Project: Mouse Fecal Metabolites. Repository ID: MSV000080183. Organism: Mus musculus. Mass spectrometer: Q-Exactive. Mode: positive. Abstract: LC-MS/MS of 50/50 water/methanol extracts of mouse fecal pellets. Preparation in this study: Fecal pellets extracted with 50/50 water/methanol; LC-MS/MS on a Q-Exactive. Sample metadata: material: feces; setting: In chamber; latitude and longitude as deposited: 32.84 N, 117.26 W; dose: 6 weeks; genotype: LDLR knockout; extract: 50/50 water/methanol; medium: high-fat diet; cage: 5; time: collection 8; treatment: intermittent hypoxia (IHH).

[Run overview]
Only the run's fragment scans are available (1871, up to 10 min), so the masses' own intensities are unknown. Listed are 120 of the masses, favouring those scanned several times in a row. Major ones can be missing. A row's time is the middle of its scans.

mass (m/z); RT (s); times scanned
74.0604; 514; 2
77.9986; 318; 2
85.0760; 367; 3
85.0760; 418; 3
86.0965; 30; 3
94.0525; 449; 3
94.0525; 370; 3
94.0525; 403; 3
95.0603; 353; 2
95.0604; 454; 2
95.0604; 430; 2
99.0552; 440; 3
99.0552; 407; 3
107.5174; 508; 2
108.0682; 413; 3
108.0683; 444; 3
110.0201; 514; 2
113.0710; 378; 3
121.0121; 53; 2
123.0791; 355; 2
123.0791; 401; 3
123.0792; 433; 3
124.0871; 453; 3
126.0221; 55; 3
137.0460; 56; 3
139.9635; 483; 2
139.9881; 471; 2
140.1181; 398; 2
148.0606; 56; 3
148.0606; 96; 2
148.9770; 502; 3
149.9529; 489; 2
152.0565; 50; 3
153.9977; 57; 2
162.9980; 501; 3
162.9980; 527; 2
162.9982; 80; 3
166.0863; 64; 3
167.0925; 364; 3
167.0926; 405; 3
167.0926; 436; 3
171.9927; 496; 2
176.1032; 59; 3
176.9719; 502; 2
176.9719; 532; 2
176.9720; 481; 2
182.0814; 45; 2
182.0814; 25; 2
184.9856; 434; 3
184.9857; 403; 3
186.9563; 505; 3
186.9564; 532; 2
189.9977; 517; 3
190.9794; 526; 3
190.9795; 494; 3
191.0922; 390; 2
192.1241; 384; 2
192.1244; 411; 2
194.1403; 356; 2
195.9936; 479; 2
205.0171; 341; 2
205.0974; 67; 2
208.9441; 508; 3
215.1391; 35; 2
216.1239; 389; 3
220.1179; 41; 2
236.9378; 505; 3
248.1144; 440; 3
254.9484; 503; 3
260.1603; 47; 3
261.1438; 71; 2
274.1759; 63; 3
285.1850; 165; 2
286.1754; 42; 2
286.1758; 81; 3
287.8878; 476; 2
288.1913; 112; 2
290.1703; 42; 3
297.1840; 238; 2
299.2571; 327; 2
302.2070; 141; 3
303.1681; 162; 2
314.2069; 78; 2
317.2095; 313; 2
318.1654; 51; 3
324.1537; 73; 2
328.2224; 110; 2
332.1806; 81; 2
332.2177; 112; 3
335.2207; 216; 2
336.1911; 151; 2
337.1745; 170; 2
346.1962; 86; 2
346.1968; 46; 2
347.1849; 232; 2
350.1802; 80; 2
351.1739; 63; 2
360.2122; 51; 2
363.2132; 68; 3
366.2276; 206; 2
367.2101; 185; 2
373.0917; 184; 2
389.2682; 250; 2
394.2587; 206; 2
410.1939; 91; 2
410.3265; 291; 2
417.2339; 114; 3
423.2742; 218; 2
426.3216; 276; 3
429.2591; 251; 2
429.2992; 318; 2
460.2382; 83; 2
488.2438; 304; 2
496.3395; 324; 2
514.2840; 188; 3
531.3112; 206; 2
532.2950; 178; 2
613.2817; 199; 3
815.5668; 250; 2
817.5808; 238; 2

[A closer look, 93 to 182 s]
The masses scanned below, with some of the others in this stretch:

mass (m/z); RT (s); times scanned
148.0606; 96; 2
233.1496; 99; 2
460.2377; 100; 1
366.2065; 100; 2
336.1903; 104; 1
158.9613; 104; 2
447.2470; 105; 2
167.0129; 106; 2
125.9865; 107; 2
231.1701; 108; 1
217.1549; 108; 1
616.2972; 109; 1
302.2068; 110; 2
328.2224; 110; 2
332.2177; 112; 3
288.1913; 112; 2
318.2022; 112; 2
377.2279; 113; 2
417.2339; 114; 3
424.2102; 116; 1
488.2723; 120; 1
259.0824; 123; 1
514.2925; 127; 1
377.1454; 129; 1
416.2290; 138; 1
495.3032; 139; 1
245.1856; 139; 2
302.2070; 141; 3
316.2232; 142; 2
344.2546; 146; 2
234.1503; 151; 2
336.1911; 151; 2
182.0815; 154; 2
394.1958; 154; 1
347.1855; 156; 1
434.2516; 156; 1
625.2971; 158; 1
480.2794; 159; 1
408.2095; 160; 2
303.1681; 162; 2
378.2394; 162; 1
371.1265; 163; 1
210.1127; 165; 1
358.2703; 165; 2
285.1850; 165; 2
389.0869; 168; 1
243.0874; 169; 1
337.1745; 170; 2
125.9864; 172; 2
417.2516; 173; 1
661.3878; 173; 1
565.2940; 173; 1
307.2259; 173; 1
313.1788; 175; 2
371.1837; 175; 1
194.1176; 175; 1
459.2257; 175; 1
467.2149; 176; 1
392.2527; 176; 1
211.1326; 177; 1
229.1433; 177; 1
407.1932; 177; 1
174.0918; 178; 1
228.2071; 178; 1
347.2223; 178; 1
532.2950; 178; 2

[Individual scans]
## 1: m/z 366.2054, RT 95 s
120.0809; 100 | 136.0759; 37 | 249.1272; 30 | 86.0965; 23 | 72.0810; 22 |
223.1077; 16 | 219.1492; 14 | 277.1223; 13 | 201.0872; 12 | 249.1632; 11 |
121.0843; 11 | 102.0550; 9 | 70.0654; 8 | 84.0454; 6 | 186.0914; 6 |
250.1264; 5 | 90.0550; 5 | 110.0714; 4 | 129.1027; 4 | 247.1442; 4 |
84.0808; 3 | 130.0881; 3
Tentatively Val-Phe-Thr, CC(C)C(N)C(=O)NC(Cc1ccccc1)C(=O)NC(C(=O)O)C(C)O or a related isomer (C18H27N3O5, [M+H]+). Class: Polypeptides.
Peak formulas, by exact mass: 70.0654 = C4H8N+; 72.0810 = C4H10N+; 84.0454 = C4H6NO+; 86.0965 = C5H12N+; 90.0550 = C3H8NO2+; 102.0550 = C4H8NO2+; 110.0714 = C5H8N3+; 120.0809 = C8H10N+; 129.1027 = C6H13N2O+; 136.0759 = C8H10NO+; 186.0914 = C12H12NO+; 201.0872 = C8H13N2O4+; 219.1492 = C13H19N2O+; 223.1077 = C11H15N2O3+; 249.1272 = C16H15N3+•

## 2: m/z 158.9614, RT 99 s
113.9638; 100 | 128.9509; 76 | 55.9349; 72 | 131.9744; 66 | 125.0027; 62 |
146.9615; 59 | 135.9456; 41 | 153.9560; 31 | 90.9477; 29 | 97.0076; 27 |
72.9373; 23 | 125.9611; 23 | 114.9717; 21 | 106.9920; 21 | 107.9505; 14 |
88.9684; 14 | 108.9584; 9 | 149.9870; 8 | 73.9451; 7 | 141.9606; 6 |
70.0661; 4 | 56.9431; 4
Reads as salt cluster ion.

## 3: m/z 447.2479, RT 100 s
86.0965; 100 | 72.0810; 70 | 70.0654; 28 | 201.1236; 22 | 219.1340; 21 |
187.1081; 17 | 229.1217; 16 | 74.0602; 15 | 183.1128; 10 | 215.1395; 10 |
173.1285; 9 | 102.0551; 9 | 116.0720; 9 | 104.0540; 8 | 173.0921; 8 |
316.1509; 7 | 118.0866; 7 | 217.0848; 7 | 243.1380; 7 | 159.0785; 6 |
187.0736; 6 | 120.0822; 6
Ion formula probably C19H35N4O8+. This scan alone may not settle the call.
Peak formulas, by exact mass: 70.0654 = C4H8N+; 72.0810 = C4H10N+; 74.0602 = C3H8NO+; 86.0965 = C5H12N+; 102.0551 = C4H8NO2+; 118.0866 = C5H12NO2+; 173.0921 = C7H13N2O3+; 173.1285 = C8H17N2O2+; 183.1128 = C9H15N2O2+; 187.1081 = C8H15N2O3+; 201.1236 = C9H17N2O3+; 215.1395 = C10H19N2O3+; 219.1340 = C9H19N2O4+; 229.1217 = C15H17O2+; 243.1380 = C16H19O2+; 316.1509 = C13H22N3O6+

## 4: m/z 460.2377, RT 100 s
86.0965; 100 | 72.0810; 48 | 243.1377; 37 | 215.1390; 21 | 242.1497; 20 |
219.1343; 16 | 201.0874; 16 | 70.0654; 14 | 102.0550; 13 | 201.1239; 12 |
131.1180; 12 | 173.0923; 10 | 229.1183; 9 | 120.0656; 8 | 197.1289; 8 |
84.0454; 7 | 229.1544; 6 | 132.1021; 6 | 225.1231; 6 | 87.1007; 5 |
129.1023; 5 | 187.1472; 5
Ion C19H34N5O8+, likely [M+H]+ of C19H33N5O8; structure open.
Peak formulas, by exact mass: 70.0654 = C4H8N+; 72.0810 = C4H10N+; 84.0454 = C4H6NO+; 86.0965 = C5H12N+; 102.0550 = C4H8NO2+; 120.0656 = C4H10NO3+; 129.1023 = C6H13N2O+; 131.1180 = C6H15N2O+; 132.1021 = C6H14NO2+; 173.0923 = C7H13N2O3+; 187.1472 = C14H19+; 197.1289 = C10H17N2O2+; 201.0874 = C8H13N2O4+; 201.1239 = C9H17N2O3+; 215.1390 = C10H19N2O3+; 219.1343 = C9H19N2O4+; 225.1231 = C11H17N2O3+; 229.1183 = C10H17N2O4+; 229.1544 = C11H21N2O3+; 242.1497 = C11H20N3O3+; 243.1377 = C16H19O2+

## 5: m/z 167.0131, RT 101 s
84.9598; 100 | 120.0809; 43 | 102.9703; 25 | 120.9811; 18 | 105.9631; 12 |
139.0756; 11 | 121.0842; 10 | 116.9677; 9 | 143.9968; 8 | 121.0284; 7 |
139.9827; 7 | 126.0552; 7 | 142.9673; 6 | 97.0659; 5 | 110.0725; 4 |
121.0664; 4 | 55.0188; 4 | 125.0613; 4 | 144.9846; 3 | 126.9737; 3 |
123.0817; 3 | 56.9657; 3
Likely calcium adduct ion: CaC5H7N2O2+. This scan alone may not settle the call.

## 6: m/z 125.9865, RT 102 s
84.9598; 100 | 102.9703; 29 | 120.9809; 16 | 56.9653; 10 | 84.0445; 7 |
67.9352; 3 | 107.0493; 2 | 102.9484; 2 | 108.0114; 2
Likely calcium adduct ion: CaC3H4NO2+.

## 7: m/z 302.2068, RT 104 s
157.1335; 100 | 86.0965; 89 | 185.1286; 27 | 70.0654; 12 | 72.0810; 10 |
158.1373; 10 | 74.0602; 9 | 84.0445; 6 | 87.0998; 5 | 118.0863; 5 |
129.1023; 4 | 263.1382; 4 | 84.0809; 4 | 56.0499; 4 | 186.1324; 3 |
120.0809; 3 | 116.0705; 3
Tentatively Ala-Ile-Val, CCC(C)C(NC(=O)C(C)N)C(=O)NC(C(=O)O)C(C)C or a related isomer (C14H27N3O4, [M+H]+).
Peak formulas, by exact mass: 70.0654 = C4H8N+; 72.0810 = C4H10N+; 74.0602 = C3H8NO+; 84.0445 = C4H6NO+; 86.0965 = C5H12N+; 118.0863 = C5H12NO2+; 129.1023 = C6H13N2O+; 157.1335 = C8H17N2O+; 185.1286 = C9H17N2O2+

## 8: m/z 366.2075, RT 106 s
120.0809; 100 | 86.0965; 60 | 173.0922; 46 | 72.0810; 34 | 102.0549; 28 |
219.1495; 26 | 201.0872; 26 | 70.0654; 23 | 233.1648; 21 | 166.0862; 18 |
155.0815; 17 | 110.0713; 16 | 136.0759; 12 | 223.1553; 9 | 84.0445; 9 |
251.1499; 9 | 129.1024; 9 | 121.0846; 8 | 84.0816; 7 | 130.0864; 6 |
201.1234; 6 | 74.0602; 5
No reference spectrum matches. No confident formula. Low-mass fragments fit 120.0809 C8H10N+, 102.0549 C4H8NO2+, 86.0965 C5H12N+, 84.0816 C5H10N+, 84.0445 C4H6NO+, 74.0602 C3H8NO+, 72.0810 C4H10N+, 70.0654 C4H8N+. Possible markers: 120.0809 (phenylalanine immonium), 86.0965 (leucine or isoleucine immonium), 70.0654 (proline immonium).

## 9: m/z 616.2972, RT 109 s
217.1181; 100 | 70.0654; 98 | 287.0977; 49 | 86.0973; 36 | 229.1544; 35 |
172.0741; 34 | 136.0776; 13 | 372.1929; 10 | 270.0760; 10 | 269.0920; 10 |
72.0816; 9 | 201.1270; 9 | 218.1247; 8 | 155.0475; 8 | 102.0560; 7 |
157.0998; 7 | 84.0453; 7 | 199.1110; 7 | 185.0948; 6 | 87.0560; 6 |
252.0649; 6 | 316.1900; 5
Ion formula probably C25H42N7O11+. This scan alone may not settle the call.
Peak formulas, by exact mass: 70.0654 = C4H8N+; 72.0816 = C4H10N+; 84.0453 = C4H6NO+; 86.0973 = C5H12N+; 87.0560 = C3H7N2O+; 102.0560 = C4H8NO2+; 199.1110 = C14H15O+; 201.1270 = C14H17O+; 218.1247 = C7H16N5O3+; 229.1544 = C11H21N2O3+; 252.0649 = C15H10NO3+; 269.0920 = C15H13N2O3+; 372.1929 = C20H26N3O4+

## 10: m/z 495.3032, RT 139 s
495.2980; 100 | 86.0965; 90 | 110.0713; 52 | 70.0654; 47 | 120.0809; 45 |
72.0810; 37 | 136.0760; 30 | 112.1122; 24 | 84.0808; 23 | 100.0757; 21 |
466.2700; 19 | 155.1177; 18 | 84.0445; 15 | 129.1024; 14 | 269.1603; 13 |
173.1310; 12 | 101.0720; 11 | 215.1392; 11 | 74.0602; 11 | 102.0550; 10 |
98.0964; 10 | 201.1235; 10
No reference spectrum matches. No confident formula. Low-mass fragments fit 120.0809 C8H10N+, 112.1122 C7H14N+, 102.0550 C4H8NO2+, 101.0720 C4H9N2O+, 98.0964 C6H12N+, 86.0965 C5H12N+, 84.0808 C5H10N+, 84.0445 C4H6NO+, 74.0602 C3H8NO+, 72.0810 C4H10N+, 70.0654 C4H8N+. Possible markers: 120.0809 (phenylalanine immonium), 86.0965 (leucine or isoleucine immonium), 84.0808 (lysine or pipecolate immonium).

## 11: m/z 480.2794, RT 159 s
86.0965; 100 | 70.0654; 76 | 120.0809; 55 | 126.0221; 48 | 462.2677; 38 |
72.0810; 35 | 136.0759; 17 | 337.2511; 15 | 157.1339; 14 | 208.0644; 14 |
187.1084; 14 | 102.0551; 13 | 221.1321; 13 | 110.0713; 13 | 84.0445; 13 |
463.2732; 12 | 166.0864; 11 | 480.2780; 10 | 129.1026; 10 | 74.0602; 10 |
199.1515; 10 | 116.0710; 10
Ion formula probably C26H42NO5S+. Possibly formed in the source.
Peak formulas, by exact mass: 70.0654 = C4H8N+; 72.0810 = C4H10N+; 74.0602 = C3H8NO+; 84.0445 = C4H6NO+; 86.0965 = C5H12N+; 102.0551 = C4H8NO2+; 116.0710 = C5H10NO2+; 120.0809 = C8H10N+; 126.0221 = C2H8NO3S+; 136.0759 = C8H10NO+; 166.0864 = C9H12NO2+; 199.1515 = C12H23S+; 208.0644 = C7H14NO4S+; 221.1321 = C17H17+; 337.2511 = C24H33O+; 462.2677 = C26H40NO4S+ (H2O lost); 480.2780 = C26H42NO5S+ precursor

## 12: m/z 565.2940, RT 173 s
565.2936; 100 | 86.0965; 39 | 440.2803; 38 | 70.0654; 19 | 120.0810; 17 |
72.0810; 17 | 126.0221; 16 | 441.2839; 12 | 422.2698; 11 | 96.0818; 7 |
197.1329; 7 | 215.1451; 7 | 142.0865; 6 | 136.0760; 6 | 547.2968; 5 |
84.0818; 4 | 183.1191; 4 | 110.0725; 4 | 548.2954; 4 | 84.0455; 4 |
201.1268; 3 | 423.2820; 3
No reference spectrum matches. No confident formula. Low-mass fragments fit 120.0810 C8H10N+, 96.0818 C6H10N+, 86.0965 C5H12N+, 84.0818 C5H10N+, 84.0455 C4H6NO+, 72.0810 C4H10N+, 70.0654 C4H8N+. Possible markers: 120.0810 (phenylalanine immonium), 86.0965 (leucine or isoleucine immonium), 70.0654 (proline immonium).

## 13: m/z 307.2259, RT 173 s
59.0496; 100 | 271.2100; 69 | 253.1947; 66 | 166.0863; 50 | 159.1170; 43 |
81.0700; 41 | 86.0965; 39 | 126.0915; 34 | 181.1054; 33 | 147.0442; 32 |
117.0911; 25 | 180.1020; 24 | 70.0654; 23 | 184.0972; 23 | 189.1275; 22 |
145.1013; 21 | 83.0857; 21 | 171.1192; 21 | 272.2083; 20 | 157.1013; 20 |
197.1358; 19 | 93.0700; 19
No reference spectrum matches. No confident formula. Losses from the precursor: 3 H2O to 253.1947. Low-mass fragments fit 159.1170 C12H15+, 145.1013 C11H13+, 93.0700 C7H9+, 86.0965 C5H12N+, 83.0857 C6H11+, 81.0700 C6H9+, 70.0654 C4H8N+, 59.0496 C3H7O+. Possible markers: 86.0965 (leucine or isoleucine immonium), 70.0654 (proline immonium).

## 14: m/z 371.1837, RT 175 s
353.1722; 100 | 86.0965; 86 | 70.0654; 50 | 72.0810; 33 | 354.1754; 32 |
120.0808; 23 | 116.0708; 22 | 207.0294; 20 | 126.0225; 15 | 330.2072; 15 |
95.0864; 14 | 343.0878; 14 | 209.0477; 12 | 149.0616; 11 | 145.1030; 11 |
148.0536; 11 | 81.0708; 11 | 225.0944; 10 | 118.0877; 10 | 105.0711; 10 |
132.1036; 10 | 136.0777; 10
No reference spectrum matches. No confident formula. Losses from the precursor: H2O to 353.1722. Low-mass fragments fit 120.0808 C8H10N+, 116.0708 C5H10NO2+, 105.0711 C8H9+, 95.0864 C7H11+, 86.0965 C5H12N+, 81.0708 C6H9+, 72.0810 C4H10N+, 70.0654 C4H8N+. Possible markers: 120.0808 (phenylalanine immonium), 86.0965 (leucine or isoleucine immonium), 70.0654 (proline immonium).

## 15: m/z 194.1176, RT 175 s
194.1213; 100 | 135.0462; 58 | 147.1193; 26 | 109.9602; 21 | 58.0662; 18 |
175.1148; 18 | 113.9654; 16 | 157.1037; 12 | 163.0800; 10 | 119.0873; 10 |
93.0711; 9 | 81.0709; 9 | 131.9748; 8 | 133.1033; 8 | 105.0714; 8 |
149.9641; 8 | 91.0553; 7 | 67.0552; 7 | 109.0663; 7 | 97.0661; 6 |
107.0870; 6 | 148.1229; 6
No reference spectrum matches. No confident formula. Low-mass fragments fit 93.0711 C7H9+, 91.0553 C7H7+, 81.0709 C6H9+, 67.0552 C5H7+, 58.0662 C3H8N+.

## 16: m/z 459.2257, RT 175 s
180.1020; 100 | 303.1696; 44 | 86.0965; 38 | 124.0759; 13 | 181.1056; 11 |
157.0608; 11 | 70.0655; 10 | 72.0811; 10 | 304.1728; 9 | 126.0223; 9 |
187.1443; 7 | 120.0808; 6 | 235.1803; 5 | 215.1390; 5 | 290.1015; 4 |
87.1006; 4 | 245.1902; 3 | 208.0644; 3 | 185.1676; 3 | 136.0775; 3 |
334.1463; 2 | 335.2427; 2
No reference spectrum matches. No confident formula. Low-mass fragments fit 120.0808 C8H10N+, 86.0965 C5H12N+, 72.0811 C4H10N+, 70.0655 C4H8N+. Possible markers: 86.0965 (leucine or isoleucine immonium).

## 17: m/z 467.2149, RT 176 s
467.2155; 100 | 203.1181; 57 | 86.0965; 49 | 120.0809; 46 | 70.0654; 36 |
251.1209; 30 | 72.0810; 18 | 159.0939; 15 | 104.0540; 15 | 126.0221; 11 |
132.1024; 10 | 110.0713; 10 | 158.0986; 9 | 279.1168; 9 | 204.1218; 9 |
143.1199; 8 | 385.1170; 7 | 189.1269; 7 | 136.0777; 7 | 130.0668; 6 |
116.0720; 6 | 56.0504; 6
Tentatively JBIR-94, COc1cc(CCC(=O)NCCCCNC(=O)CCc2ccc(O)c(OC)c2)ccc1O (C24H32N2O6, [M+Na]+). Class: Phenols. Another ion of the same compound would help confirm this.
Peak formulas, by exact mass: 56.0504 = C3H6N+; 70.0654 = C4H8N+; 72.0810 = C4H10N+; 86.0965 = C5H12N+; 120.0809 = C8H10N+; 132.1024 = C6H14NO2+; 189.1269 = C13H17O+; 203.1181 = C12H15N2O+; 279.1168 = C22H15+; 467.2155 = C24H32N2NaO6+ precursor

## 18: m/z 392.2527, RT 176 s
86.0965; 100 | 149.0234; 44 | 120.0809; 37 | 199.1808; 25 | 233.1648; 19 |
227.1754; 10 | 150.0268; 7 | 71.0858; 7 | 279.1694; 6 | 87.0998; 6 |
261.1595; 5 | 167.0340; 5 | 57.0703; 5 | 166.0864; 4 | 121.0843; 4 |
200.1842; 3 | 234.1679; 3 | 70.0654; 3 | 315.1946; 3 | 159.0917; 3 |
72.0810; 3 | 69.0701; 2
Tentatively Leu-Leu-Phe, CC(C)CC(N)C(=O)NC(CC(C)C)C(=O)NC(Cc1ccccc1)C(=O)O or a related isomer (C21H33N3O4, [M+H]+). Class: Polypeptides.
Ranked candidates for C21H33N3O4 [M+H]+: Leu-Leu-Phe, CC(C)CC(N)C(=O)NC(CC(C)C)C(=O)NC(Cc1ccccc1)C(=O)O (23%); Leu-Ile-Phe, CCC(C)C(NC(=O)C(N)CC(C)C)C(=O)NC(Cc1ccccc1)C(=O)O (10%); Ile-Leu-Phe, CCC(C)C(N)C(=O)NC(CC(C)C)C(=O)NC(Cc1ccccc1)C(=O)O (6%); Ile-Ile-Phe, CCC(C)C(N)C(=O)NC(C(=O)NC(Cc1ccccc1)C(=O)O)C(C)CC (6%); not listed (55%)
Peak formulas, by exact mass: 57.0703 = C4H9+; 71.0858 = C5H11+; 86.0965 = C5H12N+; 120.0809 = C8H10N+; 149.0234 = C8H5O3+; 166.0864 = C9H12NO2+; 167.0340 = C8H7O4+; 199.1808 = C11H23N2O+; 227.1754 = C12H23N2O2+; 233.1648 = C14H21N2O+; 261.1595 = C15H21N2O2+; 279.1694 = C15H23N2O3+

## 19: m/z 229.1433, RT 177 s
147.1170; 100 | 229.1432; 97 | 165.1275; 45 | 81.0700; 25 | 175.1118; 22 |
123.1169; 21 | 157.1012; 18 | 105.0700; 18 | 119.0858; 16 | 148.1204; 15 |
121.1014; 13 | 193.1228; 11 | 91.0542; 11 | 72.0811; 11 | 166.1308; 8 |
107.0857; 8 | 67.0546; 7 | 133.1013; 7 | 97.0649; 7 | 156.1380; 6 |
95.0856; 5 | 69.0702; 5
Probably FA 12:2;O2, C12H20O4, as [M+H]+.
Peak formulas, by exact mass: 67.0546 = C5H7+; 69.0702 = C5H9+; 81.0700 = C6H9+; 91.0542 = C7H7+; 95.0856 = C7H11+; 97.0649 = C6H9O+; 105.0700 = C8H9+; 107.0857 = C8H11+; 119.0858 = C9H11+; 121.1014 = C9H13+; 123.1169 = C9H15+; 133.1013 = C10H13+; 147.1170 = C11H15+; 157.1012 = C12H13+; 165.1275 = C11H17O+ (CH2O2 + H2O lost); 175.1118 = C12H15O+ (3 H2O lost); 193.1228 = C12H17O2+ (2 H2O lost); 229.1432 = C12H21O4+ precursor

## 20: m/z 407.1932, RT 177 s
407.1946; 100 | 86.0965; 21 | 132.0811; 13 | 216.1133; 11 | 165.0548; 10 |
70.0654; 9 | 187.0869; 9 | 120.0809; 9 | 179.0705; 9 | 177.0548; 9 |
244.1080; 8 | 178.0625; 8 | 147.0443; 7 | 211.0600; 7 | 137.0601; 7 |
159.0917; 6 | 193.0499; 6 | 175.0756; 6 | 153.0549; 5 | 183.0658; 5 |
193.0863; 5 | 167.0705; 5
Ion C22H28N2NaO4+, likely [M+Na]+ of C22H28N2O4; structure open. Another ion of the same compound would help confirm this.
Peak formulas, by exact mass: 70.0654 = C4H8N+; 86.0965 = C5H12N+; 120.0809 = C8H10N+; 132.0811 = C9H10N+; 137.0601 = C8H9O2+; 147.0443 = C9H7O2+; 153.0549 = C8H9O3+; 159.0917 = C10H11N2+; 165.0548 = C9H9O3+; 167.0705 = C9H11O3+; 175.0756 = C11H11O2+; 177.0548 = C10H9O3+; 178.0625 = C11H9NNa+; 179.0705 = C10H11O3+; 183.0658 = C9H11O4+; 187.0869 = C11H11N2O+; 193.0499 = C10H9O4+; 193.0863 = C11H13O3+; 211.0600 = C11H10NNaO2+•; 244.1080 = C16H15NNa+; 407.1946 = C22H28N2NaO4+ precursor

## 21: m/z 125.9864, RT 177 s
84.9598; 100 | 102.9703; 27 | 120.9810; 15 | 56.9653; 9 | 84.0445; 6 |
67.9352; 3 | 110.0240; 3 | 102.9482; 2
Likely calcium adduct ion: CaC3H4NO2+.

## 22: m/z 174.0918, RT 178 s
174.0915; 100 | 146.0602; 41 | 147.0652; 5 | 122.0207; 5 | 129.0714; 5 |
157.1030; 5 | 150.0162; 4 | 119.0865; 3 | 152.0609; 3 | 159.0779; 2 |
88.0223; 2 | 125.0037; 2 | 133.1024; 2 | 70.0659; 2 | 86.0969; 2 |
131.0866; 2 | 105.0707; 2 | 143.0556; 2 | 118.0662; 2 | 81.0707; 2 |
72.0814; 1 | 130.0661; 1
Ion C11H12NO+, likely [M+H]+ of C11H11NO; structure open.
Peak formulas, by exact mass: 70.0659 = C4H8N+; 119.0865 = C9H11+ (C2HNO lost); 146.0602 = C9H8NO+ (C2H4 lost); 174.0915 = C11H12NO+ precursor

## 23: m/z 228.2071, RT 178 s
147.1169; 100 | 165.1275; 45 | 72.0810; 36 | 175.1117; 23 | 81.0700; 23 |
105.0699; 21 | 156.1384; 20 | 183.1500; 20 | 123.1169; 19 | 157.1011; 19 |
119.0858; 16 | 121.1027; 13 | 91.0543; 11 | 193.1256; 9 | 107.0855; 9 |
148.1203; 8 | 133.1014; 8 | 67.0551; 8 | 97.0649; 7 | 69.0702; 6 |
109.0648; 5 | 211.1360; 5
Ion formula probably C12H26N3O+. The call may need more than this one scan.

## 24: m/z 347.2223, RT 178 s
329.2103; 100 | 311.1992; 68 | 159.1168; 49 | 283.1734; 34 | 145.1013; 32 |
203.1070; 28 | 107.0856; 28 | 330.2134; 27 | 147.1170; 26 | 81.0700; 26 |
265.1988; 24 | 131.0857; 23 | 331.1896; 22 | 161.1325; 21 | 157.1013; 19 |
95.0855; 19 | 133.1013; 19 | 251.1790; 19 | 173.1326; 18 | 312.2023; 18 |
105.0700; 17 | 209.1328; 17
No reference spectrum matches. No confident formula. Losses from the precursor: H2O to 329.2103. Low-mass fragments fit 173.1326 C13H17+, 161.1325 C12H17+, 159.1168 C12H15+, 157.1013 C12H13+, 147.1170 C11H15+, 145.1013 C11H13+, 133.1013 C10H13+, 131.0857 C10H11+, 107.0856 C8H11+, 105.0700 C8H9+, 95.0855 C7H11+, 81.0700 C6H9+.

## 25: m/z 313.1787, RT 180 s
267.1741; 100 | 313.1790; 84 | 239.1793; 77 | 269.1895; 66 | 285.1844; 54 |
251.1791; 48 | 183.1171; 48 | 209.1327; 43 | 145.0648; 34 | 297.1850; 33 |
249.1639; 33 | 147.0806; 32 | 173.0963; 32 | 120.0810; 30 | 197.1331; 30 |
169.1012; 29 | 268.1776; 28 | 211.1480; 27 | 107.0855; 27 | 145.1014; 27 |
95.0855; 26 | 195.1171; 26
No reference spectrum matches. No confident formula. Losses from the precursor: CO to 285.1844, CO2 to 269.1895, CH2O2 to 267.1741, C2H2O3 to 239.1793. Low-mass fragments fit 169.1012 C13H13+, 145.1014 C11H13+, 120.0810 C8H10N+, 107.0855 C8H11+, 95.0855 C7H11+. Possible markers: 120.0810 (phenylalanine immonium).

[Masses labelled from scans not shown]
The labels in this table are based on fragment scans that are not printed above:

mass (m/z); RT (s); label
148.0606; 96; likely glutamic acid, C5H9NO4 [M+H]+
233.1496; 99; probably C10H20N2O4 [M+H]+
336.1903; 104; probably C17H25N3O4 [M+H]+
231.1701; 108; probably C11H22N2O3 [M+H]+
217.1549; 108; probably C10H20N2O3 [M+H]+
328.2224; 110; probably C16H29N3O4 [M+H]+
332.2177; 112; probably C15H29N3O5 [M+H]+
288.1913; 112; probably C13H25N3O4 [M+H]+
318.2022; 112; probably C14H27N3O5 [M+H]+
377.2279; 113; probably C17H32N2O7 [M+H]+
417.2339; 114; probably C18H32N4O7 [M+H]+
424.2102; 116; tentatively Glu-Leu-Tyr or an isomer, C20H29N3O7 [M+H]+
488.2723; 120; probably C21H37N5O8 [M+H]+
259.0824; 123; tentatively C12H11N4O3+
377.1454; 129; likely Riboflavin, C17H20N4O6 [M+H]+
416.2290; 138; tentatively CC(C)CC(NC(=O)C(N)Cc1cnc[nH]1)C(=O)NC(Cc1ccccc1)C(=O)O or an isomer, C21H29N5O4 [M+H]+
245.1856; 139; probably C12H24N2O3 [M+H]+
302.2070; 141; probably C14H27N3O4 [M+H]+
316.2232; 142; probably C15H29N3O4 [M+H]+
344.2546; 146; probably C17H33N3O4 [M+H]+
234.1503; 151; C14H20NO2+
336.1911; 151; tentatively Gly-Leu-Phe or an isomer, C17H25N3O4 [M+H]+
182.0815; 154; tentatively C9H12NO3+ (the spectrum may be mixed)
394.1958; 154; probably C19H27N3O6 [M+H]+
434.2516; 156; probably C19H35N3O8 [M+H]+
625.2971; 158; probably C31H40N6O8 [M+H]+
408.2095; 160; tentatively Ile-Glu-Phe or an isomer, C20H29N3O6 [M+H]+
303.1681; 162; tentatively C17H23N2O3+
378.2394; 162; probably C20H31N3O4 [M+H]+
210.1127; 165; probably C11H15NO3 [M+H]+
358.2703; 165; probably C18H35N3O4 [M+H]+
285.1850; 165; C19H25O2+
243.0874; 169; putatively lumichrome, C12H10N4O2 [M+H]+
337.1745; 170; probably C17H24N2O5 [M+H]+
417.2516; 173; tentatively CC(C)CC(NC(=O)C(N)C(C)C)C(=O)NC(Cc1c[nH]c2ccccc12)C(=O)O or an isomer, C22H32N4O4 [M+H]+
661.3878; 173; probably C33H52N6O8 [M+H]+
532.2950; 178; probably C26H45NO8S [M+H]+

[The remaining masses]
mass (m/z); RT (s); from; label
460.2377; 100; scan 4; probably C19H33N5O8 [M+H]+
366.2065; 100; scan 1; tentatively Val-Phe-Thr or an isomer, C18H27N3O5 [M+H]+
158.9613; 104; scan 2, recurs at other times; probably a salt cluster ion (perhaps background, or a peak's tail)
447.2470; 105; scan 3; tentatively C19H35N4O8+
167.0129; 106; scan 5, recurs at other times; probably a calcium adduct ion (perhaps background, or a peak's tail)
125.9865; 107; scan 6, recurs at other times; probably a calcium adduct ion (perhaps background, or a peak's tail)
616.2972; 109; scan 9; tentatively C25H42N7O11+
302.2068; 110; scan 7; tentatively Ala-Ile-Val or an isomer, C14H27N3O4 [M+H]+
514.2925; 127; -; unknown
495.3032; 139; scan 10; unknown
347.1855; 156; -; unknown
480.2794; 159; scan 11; tentatively C26H42NO5S+
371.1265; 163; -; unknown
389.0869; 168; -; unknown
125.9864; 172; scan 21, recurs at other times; probably a calcium adduct ion (perhaps background, or a peak's tail)
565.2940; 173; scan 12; unknown
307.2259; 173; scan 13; unknown
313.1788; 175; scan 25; unknown
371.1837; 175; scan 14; unknown
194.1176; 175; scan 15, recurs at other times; unknown (perhaps background, or a peak's tail)
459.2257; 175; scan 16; unknown
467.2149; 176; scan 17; tentatively JBIR-94, C24H32N2O6 [M+Na]+
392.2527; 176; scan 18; tentatively Leu-Leu-Phe or an isomer, C21H33N3O4 [M+H]+
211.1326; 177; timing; probably [M+H-H2O]+ of the molecule that gives 229.1433 (likely FA 12:2;O2)
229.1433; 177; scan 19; likely FA 12:2;O2, C12H20O4 [M+H]+
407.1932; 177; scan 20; probably C22H28N2O4 [M+Na]+
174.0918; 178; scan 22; probably C11H11NO [M+H]+
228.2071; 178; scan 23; tentatively C12H26N3O+
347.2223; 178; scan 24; unknown

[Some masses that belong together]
- At 177 s, 2 masses probably come from one molecule, likely FA 12:2;O2 (C12H20O4): 229.1433 [M+H]+ and 211.1326 [M+H-H2O]+.